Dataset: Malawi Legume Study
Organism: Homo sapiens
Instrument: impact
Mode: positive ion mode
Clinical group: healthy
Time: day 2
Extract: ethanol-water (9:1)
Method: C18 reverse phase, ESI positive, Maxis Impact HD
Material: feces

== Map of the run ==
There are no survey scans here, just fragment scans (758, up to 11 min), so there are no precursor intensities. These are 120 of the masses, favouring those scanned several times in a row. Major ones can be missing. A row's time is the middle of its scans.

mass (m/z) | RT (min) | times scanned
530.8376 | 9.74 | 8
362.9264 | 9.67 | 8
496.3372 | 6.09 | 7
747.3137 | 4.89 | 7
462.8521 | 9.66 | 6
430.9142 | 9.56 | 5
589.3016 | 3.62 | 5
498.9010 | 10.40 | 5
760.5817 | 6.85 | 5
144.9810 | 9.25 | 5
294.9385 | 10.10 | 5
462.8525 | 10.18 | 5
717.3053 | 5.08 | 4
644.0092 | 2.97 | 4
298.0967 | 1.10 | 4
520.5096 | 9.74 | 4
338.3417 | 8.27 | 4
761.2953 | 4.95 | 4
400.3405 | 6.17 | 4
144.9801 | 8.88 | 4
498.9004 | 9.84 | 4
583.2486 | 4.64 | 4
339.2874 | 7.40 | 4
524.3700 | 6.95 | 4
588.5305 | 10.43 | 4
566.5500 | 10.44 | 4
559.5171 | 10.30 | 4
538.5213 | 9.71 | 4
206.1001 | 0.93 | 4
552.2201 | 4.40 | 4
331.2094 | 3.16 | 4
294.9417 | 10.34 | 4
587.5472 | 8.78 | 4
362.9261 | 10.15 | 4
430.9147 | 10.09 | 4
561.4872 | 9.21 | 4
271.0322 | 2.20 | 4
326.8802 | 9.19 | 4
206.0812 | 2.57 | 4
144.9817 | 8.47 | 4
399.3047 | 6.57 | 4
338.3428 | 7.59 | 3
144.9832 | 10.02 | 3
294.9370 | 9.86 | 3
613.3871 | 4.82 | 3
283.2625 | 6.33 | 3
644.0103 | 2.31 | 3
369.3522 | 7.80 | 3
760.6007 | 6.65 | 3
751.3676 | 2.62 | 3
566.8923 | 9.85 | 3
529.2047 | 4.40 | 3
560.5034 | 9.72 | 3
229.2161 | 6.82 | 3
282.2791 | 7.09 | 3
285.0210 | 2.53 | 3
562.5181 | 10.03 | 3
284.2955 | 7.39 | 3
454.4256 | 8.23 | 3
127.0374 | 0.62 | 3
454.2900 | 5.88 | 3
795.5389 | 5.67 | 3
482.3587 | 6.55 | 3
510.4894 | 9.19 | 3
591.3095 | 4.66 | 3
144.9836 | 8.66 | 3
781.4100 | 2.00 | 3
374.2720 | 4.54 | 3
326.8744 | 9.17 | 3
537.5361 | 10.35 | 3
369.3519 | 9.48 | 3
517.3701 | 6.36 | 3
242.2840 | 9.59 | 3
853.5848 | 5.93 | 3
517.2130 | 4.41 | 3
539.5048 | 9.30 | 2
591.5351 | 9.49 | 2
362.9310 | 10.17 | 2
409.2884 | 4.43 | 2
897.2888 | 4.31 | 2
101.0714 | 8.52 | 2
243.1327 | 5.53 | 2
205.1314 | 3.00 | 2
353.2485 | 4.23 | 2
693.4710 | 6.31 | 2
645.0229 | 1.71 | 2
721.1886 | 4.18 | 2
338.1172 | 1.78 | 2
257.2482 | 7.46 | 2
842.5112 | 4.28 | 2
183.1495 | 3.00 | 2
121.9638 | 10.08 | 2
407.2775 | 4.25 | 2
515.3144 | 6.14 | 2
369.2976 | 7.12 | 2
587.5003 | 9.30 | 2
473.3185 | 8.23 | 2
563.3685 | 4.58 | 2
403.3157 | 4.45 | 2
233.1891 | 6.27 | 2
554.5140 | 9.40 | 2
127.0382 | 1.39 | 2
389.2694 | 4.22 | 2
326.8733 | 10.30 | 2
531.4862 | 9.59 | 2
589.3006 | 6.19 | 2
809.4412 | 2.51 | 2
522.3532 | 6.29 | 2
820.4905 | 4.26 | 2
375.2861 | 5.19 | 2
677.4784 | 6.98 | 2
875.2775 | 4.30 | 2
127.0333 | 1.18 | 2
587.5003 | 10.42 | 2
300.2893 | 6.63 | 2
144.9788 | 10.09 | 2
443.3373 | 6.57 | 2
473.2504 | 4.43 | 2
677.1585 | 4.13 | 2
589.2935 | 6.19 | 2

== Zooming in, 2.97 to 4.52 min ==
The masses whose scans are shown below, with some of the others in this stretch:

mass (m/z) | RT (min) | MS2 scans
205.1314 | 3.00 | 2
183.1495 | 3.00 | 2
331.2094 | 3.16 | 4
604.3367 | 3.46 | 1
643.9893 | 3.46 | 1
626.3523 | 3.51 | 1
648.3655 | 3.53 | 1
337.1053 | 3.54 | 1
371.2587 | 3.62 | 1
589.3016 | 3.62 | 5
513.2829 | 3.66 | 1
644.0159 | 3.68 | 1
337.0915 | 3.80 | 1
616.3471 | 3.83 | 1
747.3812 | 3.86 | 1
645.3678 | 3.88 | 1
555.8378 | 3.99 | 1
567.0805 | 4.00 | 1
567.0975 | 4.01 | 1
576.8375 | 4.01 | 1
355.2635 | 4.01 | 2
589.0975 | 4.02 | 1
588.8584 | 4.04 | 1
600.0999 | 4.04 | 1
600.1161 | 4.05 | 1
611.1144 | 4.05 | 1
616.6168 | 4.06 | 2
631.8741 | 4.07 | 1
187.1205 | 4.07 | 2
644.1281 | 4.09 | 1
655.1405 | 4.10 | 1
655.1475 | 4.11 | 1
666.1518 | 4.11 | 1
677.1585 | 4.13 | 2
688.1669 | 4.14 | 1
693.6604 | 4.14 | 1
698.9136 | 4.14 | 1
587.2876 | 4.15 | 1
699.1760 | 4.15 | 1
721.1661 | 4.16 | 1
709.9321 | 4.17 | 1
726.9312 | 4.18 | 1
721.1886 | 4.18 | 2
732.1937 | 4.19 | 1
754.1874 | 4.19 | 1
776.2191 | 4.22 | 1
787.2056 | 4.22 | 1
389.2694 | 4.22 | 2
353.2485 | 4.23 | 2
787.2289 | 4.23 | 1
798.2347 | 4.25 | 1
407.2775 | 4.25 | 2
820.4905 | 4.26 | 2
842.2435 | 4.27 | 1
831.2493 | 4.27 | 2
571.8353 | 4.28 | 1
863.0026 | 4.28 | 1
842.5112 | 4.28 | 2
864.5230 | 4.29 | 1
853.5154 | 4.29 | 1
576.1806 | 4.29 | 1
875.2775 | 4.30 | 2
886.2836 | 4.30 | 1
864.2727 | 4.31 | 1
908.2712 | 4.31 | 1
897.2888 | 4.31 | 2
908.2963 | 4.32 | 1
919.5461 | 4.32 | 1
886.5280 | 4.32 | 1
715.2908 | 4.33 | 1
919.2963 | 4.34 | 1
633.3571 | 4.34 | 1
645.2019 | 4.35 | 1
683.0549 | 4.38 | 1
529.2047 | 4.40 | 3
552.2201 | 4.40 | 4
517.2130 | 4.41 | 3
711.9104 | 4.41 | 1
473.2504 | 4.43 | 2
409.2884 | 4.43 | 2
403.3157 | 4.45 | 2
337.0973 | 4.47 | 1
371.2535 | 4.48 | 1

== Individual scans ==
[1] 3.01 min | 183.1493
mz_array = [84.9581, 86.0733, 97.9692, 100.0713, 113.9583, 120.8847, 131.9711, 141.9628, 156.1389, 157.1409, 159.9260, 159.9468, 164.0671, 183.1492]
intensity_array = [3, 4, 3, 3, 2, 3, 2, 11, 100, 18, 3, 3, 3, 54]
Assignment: Ion C10H19N2O+, likely [M+H]+ of C10H18N2O; structure open. A better scan would help confirm this. Estimated probability 0.91.
Fragment ions:
156.1389 = C9H18NO+ (loss of HCN)
183.1492 = C10H19N2O+ (precursor)

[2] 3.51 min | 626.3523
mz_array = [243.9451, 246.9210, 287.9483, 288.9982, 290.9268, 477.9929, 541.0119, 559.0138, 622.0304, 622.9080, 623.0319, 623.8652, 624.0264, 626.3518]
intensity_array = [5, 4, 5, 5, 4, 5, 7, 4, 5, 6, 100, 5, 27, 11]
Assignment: Best ion formula, uncertain: C30H53NNaO11+. Another ion of the same compound would help confirm this. Some main peaks are unassigned, so the spectrum may be mixed.

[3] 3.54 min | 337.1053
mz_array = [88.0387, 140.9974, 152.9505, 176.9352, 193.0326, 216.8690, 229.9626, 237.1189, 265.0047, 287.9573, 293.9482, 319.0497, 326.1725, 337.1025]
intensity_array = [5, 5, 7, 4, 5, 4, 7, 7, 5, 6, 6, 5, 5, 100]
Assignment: Best ion formula, uncertain: C18H18NaO5+. Another ion of the same compound would help confirm this.

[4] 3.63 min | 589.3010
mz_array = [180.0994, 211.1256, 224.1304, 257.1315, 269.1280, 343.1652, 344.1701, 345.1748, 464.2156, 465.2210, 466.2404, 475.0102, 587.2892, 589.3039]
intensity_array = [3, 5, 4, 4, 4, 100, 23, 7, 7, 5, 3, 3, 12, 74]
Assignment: Tentatively C=CC1=C(C)C(CC2=NC(=Cc3[nH]c(CC4NC(=O)C(C)=C4CC)c(C)c3CCC(=O)O)C(CCC(=O)O)=C2C)NC1=O (C33H40N4O6, [M+H]+). Estimated probability 0.56. Class: Tetrapyrroles and derivatives.
Fragment ions:
257.1315 = C20H17+
343.1652 = C19H23N2O4+
464.2156 = C26H30N3O5+ (loss of C7H11NO)
465.2210 = C30H29N2O3+
589.3039 = C33H41N4O6+ (precursor)
Ranked candidates for C33H40N4O6 [M+H]+:
C=CC1=C(C)C(CC2=NC(=Cc3[nH]c(CC4NC(=O)C(C)=C4CC)c(C)c3CCC(=O)O)C(CCC(=O)O)=C2C)NC1=O, p=0.56
none of these, p=0.44

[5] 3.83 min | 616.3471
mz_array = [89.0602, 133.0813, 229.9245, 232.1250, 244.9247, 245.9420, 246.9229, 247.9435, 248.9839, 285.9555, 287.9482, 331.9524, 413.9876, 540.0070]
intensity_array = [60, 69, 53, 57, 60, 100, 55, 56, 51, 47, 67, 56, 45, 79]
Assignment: Best ion formula, uncertain: C35H46N5O5+. A better scan would help confirm this. Some main peaks are unassigned, so the spectrum may be mixed.

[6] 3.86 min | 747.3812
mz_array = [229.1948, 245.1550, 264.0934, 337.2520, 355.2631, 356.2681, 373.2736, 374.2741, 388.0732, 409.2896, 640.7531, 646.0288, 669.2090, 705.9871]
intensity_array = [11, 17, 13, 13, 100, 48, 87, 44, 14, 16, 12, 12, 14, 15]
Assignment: Ion C36H59O16+, likely [M+H]+ of C36H58O16; structure open. Estimated probability 0.80.
Fragment ions:
229.1948 = C17H25+
245.1550 = C16H21O2+
337.2520 = C24H33O+
355.2631 = C24H35O2+
373.2736 = C24H37O3+
409.2896 = C31H37+
Ranked candidates for C36H58O16 [M+H]+:
CC(CCC(=O)O)C1CCC2C3C(O)CC4CC(OC5OC(C(=O)O)C(O)C(OC6OC(CO)C(O)C(O)C6O)C5O)CCC4(C)C3CC(O)C12C (in silico), p=0.09
CC(CCC(=O)O)C1CCC2C3C(O)CC4CC(OC5OC(CO)C(O)C(OC6OC(C(=O)O)C(O)C(O)C6O)C5O)CCC4(C)C3CCC12CO (in silico), p=0.03
none of these, p=0.88

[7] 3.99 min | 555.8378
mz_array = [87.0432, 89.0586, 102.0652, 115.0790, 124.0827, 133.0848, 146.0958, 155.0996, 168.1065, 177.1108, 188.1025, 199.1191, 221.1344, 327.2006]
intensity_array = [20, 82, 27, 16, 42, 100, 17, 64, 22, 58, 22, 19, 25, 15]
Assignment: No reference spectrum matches. No formula scored well. Small ions: 102.0652 C3H8N3O+, 89.0586 C4H9O2+, 87.0432 C4H7O2+.

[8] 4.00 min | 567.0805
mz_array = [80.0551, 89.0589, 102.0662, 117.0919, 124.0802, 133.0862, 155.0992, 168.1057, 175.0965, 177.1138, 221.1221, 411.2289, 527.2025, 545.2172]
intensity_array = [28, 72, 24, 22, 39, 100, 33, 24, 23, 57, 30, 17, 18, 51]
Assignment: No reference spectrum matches. No formula scored well. Small ions: 117.0919 C6H13O2+, 89.0589 C4H9O2+.

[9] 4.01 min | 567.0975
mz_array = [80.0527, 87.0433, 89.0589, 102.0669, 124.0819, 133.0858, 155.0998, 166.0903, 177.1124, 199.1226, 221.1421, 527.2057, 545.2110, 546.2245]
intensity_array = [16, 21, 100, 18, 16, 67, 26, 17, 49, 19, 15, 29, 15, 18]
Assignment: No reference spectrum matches. No formula scored well. Small ions: 89.0589 C4H9O2+, 87.0433 C4H7O2+.

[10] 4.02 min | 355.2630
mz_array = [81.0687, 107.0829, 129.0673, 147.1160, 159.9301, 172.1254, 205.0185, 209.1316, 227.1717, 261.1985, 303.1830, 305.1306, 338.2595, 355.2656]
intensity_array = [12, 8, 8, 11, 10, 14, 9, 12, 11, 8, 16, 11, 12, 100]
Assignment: Best ion formula, uncertain: C24H35O2+.

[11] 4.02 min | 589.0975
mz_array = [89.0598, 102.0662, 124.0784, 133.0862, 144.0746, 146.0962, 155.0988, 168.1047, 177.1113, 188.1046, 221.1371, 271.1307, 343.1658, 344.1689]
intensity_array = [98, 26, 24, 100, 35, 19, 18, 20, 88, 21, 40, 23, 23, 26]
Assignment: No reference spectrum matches. No formula scored well. Small ions: 146.0962 C10H12N+, 89.0598 C4H9O2+.

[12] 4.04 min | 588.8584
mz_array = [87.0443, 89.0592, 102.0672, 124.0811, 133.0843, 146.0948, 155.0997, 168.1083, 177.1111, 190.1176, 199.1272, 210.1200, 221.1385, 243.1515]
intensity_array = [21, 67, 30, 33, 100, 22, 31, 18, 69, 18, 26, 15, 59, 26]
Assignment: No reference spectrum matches. No formula scored well. Small ions: 89.0592 C4H9O2+, 87.0443 C4H7O2+.

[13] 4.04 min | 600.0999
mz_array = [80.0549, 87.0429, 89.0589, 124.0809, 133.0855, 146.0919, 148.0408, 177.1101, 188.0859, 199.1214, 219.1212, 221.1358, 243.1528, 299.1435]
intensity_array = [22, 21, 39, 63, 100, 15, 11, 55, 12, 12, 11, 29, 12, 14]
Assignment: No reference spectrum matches. No formula scored well. Small ions: 89.0589 C4H9O2+, 87.0429 C4H7O2+.

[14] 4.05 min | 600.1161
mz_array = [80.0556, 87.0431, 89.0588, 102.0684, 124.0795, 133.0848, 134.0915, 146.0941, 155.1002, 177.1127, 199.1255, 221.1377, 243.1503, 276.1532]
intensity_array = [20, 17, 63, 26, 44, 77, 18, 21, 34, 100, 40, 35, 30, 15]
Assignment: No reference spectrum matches. No formula scored well. Small ions: 89.0588 C4H9O2+, 87.0431 C4H7O2+.

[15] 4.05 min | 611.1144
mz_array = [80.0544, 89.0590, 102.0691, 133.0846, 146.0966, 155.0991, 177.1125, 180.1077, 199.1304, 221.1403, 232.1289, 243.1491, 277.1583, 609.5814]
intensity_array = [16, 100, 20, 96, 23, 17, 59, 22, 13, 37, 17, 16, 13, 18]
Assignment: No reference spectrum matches. No formula scored well. Small ions: 146.0966 C10H12N+, 89.0590 C4H9O2+.

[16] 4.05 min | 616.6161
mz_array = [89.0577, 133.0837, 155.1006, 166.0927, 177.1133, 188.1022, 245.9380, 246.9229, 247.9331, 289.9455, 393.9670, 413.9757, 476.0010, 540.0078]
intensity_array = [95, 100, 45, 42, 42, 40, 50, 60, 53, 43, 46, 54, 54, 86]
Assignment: Likely inorganic or metal-containing ion. A better scan would help confirm this. Estimated probability 0.78.

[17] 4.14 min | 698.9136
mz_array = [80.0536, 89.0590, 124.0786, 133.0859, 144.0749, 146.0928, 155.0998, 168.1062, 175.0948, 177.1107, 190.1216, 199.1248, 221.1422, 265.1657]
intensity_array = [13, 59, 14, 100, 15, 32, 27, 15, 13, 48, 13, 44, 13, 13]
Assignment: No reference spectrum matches. No formula scored well. Small ions: 89.0590 C4H9O2+.

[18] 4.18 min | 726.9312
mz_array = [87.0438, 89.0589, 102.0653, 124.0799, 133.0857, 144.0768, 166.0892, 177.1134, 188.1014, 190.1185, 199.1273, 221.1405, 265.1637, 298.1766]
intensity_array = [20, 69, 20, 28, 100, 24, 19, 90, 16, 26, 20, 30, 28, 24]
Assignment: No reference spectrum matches. No formula scored well. Small ions: 102.0653 C3H8N3O+, 89.0589 C4H9O2+, 87.0438 C4H7O2+.

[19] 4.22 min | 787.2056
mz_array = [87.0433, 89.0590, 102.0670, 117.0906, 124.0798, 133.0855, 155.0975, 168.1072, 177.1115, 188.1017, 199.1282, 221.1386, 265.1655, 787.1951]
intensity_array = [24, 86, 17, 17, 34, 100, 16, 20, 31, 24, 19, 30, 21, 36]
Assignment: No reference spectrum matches. No formula scored well. Small ions: 89.0590 C4H9O2+, 87.0433 C4H7O2+.

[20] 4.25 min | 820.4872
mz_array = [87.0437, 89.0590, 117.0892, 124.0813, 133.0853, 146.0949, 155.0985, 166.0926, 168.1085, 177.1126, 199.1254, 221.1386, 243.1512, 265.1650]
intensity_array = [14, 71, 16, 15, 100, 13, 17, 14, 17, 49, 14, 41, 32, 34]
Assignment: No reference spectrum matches. No formula scored well. Small ions: 89.0590 C4H9O2+, 87.0437 C4H7O2+.

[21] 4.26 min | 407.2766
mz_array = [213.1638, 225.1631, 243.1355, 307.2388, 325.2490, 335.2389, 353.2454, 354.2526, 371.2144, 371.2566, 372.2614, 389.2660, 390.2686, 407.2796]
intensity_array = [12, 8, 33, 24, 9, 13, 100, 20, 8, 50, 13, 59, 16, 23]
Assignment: Likely 3-alpha-7-beta-12-keto, CC(CCC(=O)O)C1CCC2C3C(O)CC4CC(O)CCC4(C)C3CC(=O)C12C or a close isomer (C24H38O5, [M+H]+). Estimated probability 0.72.
Fragment ions:
213.1638 = C16H21+ (loss of C8H18O5)
335.2389 = C24H31O+
353.2454 = C24H33O2+ (loss of 3 H2O)
371.2566 = C24H35O3+ (loss of 2 H2O)
389.2660 = C24H37O4+ (loss of H2O)
407.2796 = C24H39O5+ (precursor)
Ranked candidates for C24H38O5 [M+H]+:
3-alpha-7-beta-12-keto, CC(CCC(=O)O)C1CCC2C3C(O)CC4CC(O)CCC4(C)C3CC(=O)C12C, p=0.33
3alpha,12beta-Dihydroxy-11-oxo-5beta-cholan-24-oic Acid, CC(CCC(=O)O)C1CCC2C3CCC4CC(O)CCC4(C)C3C(=O)C(O)C12C, p=0.08
CC(CCC(=O)O)C1CC(=O)C2C3CCC4CC(O)CCC4(C)C3CC(O)C12C, p=0.04
CC(CCC(=O)O)C1CCC2C3C(=O)CC4CC(O)CCC4(C)C3C(O)CC12C, p=0.04
none of these, p=0.51

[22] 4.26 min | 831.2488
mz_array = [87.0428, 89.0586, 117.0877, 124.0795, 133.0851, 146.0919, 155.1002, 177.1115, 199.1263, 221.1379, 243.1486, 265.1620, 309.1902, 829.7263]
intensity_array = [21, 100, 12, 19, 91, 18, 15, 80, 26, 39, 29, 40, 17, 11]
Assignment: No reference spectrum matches. No formula scored well. Small ions: 89.0586 C4H9O2+.

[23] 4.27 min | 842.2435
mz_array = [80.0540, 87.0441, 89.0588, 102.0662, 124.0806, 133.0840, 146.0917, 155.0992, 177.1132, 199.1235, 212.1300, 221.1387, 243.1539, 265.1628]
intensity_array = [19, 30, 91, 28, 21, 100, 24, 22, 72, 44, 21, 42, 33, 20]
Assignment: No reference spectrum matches. No formula scored well. Small ions: 146.0917 C5H12N3O2+, 89.0588 C4H9O2+, 87.0441 C4H7O2+.

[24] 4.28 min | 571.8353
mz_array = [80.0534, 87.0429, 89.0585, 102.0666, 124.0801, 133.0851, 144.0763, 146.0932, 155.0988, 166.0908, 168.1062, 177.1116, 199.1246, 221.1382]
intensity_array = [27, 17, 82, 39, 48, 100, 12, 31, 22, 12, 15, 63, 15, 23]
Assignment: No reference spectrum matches. No formula scored well. Small ions: 89.0585 C4H9O2+, 87.0429 C4H7O2+.

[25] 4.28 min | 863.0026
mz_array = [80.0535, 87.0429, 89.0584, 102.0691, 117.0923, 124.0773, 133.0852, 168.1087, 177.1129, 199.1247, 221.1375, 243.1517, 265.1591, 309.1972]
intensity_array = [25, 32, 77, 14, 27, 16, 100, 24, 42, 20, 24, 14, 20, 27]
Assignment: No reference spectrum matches. No formula scored well. Small ions: 117.0923 C6H13O2+, 87.0429 C4H7O2+.

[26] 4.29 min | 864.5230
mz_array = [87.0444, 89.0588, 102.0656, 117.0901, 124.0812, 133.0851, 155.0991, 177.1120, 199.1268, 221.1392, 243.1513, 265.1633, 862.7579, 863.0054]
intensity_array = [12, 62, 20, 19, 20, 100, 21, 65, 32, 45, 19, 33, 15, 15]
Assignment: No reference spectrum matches. No formula scored well. Small ions: 102.0656 C3H8N3O+, 89.0588 C4H9O2+, 87.0444 C4H7O2+.

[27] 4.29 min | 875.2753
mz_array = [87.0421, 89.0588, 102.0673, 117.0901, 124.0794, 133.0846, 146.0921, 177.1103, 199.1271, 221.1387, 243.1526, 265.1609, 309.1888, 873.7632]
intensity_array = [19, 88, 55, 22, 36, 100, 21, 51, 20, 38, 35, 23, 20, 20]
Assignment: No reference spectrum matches. No formula scored well. Small ions: 89.0588 C4H9O2+.

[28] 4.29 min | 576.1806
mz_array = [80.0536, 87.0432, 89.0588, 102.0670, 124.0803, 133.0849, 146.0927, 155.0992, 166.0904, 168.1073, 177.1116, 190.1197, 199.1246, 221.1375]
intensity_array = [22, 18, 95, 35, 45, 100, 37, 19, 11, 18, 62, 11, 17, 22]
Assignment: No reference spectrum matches. No formula scored well. Small ions: 89.0588 C4H9O2+, 87.0432 C4H7O2+.

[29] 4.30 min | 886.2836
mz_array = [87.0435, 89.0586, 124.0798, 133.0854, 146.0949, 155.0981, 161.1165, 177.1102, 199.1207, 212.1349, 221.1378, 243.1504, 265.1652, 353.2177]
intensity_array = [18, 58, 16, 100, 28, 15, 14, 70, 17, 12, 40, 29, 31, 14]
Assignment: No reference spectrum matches. No formula scored well. Small ions: 89.0586 C4H9O2+, 87.0435 C4H7O2+.

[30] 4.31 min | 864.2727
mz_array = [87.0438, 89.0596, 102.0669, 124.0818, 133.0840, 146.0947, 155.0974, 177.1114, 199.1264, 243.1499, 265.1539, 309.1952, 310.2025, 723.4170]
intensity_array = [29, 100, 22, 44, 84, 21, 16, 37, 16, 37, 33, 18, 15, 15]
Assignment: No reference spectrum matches. No formula scored well. Small ions: 89.0596 C4H9O2+, 87.0438 C4H7O2+.

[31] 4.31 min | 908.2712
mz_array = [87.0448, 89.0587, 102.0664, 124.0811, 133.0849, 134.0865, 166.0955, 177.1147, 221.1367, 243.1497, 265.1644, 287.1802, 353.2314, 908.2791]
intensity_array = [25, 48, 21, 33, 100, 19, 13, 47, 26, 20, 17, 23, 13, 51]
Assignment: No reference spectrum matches. No formula scored well. Small ions: 89.0587 C4H9O2+, 87.0448 C4H7O2+.

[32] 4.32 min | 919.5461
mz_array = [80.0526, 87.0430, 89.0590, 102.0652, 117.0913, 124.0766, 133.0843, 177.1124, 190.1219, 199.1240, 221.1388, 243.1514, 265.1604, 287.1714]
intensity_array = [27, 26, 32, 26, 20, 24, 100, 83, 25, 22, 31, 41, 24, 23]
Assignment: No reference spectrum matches. No formula scored well. Small ions: 124.0766 C7H10NO+, 102.0652 C3H8N3O+, 89.0590 C4H9O2+, 87.0430 C4H7O2+.

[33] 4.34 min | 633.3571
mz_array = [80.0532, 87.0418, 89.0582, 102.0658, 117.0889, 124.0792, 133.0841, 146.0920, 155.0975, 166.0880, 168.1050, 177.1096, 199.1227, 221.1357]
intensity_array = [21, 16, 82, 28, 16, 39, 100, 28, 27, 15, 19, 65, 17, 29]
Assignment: Best ion formula, uncertain: C33H54NaO10+. Another ion of the same compound would help confirm this. Some main peaks are unassigned, so the spectrum may be mixed.

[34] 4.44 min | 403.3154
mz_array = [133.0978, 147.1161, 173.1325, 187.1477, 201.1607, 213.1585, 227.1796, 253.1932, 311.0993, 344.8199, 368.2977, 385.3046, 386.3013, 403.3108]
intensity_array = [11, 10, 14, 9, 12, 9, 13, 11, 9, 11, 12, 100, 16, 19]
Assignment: Best ion formula, uncertain: C21H43N2O5+. A better scan would help confirm this. Estimated probability 0.72.
Fragment ions:
133.0978 = C5H13N2O2+
147.1161 = C11H15+
173.1325 = C13H17+
187.1477 = C14H19+
201.1607 = C10H21N2O2+
213.1585 = C11H21N2O2+ (loss of C10H22O3)
385.3046 = C21H41N2O4+ (loss of H2O)

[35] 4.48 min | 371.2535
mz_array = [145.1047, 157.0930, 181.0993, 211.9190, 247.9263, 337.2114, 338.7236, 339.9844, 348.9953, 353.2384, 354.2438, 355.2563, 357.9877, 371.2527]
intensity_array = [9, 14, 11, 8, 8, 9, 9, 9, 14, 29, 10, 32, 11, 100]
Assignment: Best ion formula, uncertain: C19H35N2O5+. A better scan would help confirm this.

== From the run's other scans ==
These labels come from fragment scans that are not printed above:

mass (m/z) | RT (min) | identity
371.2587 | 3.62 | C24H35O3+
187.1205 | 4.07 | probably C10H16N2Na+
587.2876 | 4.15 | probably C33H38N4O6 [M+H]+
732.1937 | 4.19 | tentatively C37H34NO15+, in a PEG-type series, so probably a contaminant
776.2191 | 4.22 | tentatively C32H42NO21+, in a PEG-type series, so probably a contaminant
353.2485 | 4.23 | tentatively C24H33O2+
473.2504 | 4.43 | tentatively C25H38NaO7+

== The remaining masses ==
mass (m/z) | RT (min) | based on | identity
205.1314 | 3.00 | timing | probably [M+Na]+ of the molecule that gives 183.1495 (C10H18N2O)
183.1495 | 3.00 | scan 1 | probably C10H18N2O [M+H]+
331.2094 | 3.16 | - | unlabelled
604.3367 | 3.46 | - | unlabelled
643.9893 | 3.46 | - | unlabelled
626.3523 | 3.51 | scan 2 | tentatively C30H53NNaO11+ (the spectrum may be mixed)
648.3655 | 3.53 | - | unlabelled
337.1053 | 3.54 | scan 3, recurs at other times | tentatively C18H18NaO5+ (perhaps background, or a peak's tail)
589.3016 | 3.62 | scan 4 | tentatively C=CC1=C(C)C(CC2=NC(=Cc3[nH]c(CC4NC(=O)C(C)=C4CC)c(C)c3CCC(=O)O)C(CCC(=O)O)=C2C)NC1=O, C33H40N4O6 [M+H]+
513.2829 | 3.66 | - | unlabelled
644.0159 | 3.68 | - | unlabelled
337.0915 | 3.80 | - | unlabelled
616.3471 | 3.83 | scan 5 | tentatively C35H46N5O5+ (the spectrum may be mixed)
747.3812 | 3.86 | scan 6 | probably C36H58O16 [M+H]+
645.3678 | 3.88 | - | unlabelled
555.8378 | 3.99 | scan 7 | unlabelled
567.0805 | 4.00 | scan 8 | unlabelled
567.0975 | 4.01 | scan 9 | unlabelled
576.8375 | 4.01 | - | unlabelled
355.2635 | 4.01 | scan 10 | tentatively C24H35O2+
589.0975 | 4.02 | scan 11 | unlabelled
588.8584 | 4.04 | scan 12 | unlabelled
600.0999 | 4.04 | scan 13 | unlabelled
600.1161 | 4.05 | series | probably a PEG-type polymer or detergent, one of a series with steps of C2H4O
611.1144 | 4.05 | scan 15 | unlabelled
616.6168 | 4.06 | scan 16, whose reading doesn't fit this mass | unlabelled
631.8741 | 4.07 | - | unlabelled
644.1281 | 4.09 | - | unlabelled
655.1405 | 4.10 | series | probably a PEG-type polymer or detergent, one of a series with steps of C2H4O
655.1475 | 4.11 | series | probably a PEG-type polymer or detergent, one of a series with steps of C2H4O
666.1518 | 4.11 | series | probably a PEG-type polymer or detergent, one of a series with steps of C2H4O
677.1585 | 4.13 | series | probably a PEG-type polymer or detergent, one of a series with steps of C2H4O
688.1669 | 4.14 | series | probably a PEG-type polymer or detergent, one of a series with steps of C2H4O
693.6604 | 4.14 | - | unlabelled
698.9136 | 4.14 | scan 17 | unlabelled
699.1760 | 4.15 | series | probably a PEG-type polymer or detergent, one of a series with steps of C2H4O
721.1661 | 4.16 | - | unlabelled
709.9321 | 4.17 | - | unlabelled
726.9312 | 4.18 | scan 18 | unlabelled
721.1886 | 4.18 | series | probably a PEG-type polymer or detergent, one of a series with steps of C2H4O
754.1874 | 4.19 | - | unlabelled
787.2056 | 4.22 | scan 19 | unlabelled
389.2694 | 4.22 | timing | probably [M+H-H2O]+ of the molecule that gives 407.2775 (likely 3-alpha-7-beta-12-keto or an isomer)
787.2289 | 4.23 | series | probably a PEG-type polymer or detergent, one of a series with steps of C2H4O
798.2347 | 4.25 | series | probably a PEG-type polymer or detergent, one of a series with steps of C2H4O
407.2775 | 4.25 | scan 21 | likely 3-alpha-7-beta-12-keto or an isomer, C24H38O5 [M+H]+
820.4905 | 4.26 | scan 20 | unlabelled
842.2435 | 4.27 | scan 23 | unlabelled
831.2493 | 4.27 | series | probably a PEG-type polymer or detergent, one of a series with steps of C2H4O
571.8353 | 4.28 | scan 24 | unlabelled
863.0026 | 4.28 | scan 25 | unlabelled
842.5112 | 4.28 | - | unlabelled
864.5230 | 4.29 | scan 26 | unlabelled
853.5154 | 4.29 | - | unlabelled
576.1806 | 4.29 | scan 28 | unlabelled
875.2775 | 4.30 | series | probably a PEG-type polymer or detergent, one of a series with steps of C2H4O
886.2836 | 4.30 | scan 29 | unlabelled
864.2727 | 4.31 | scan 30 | unlabelled
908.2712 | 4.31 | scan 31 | unlabelled
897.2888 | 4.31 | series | probably a PEG-type polymer or detergent, one of a series with steps of C2H4O
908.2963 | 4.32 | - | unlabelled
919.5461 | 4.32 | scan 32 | unlabelled
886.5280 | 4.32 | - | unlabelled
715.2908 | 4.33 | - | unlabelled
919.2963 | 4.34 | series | probably a PEG-type polymer or detergent, one of a series with steps of C2H4O
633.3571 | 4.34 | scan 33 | tentatively C33H54NaO10+ (the spectrum may be mixed)
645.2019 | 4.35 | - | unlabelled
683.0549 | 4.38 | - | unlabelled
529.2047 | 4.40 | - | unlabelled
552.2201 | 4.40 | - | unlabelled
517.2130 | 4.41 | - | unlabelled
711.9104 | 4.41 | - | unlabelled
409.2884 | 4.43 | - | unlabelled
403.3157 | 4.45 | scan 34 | tentatively C21H43N2O5+
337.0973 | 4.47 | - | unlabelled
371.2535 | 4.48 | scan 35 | tentatively C19H35N2O5+

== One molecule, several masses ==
- At 3.00 min, 2 masses probably come from one molecule, C10H18N2O: 183.1495 [M+H]+ and 205.1314 [M+Na]+.
- At 4.25 min, 2 masses probably come from one molecule, likely 3-alpha-7-beta-12-keto or an isomer (C24H38O5): 407.2775 [M+H]+ and 389.2694 [M+H-H2O]+.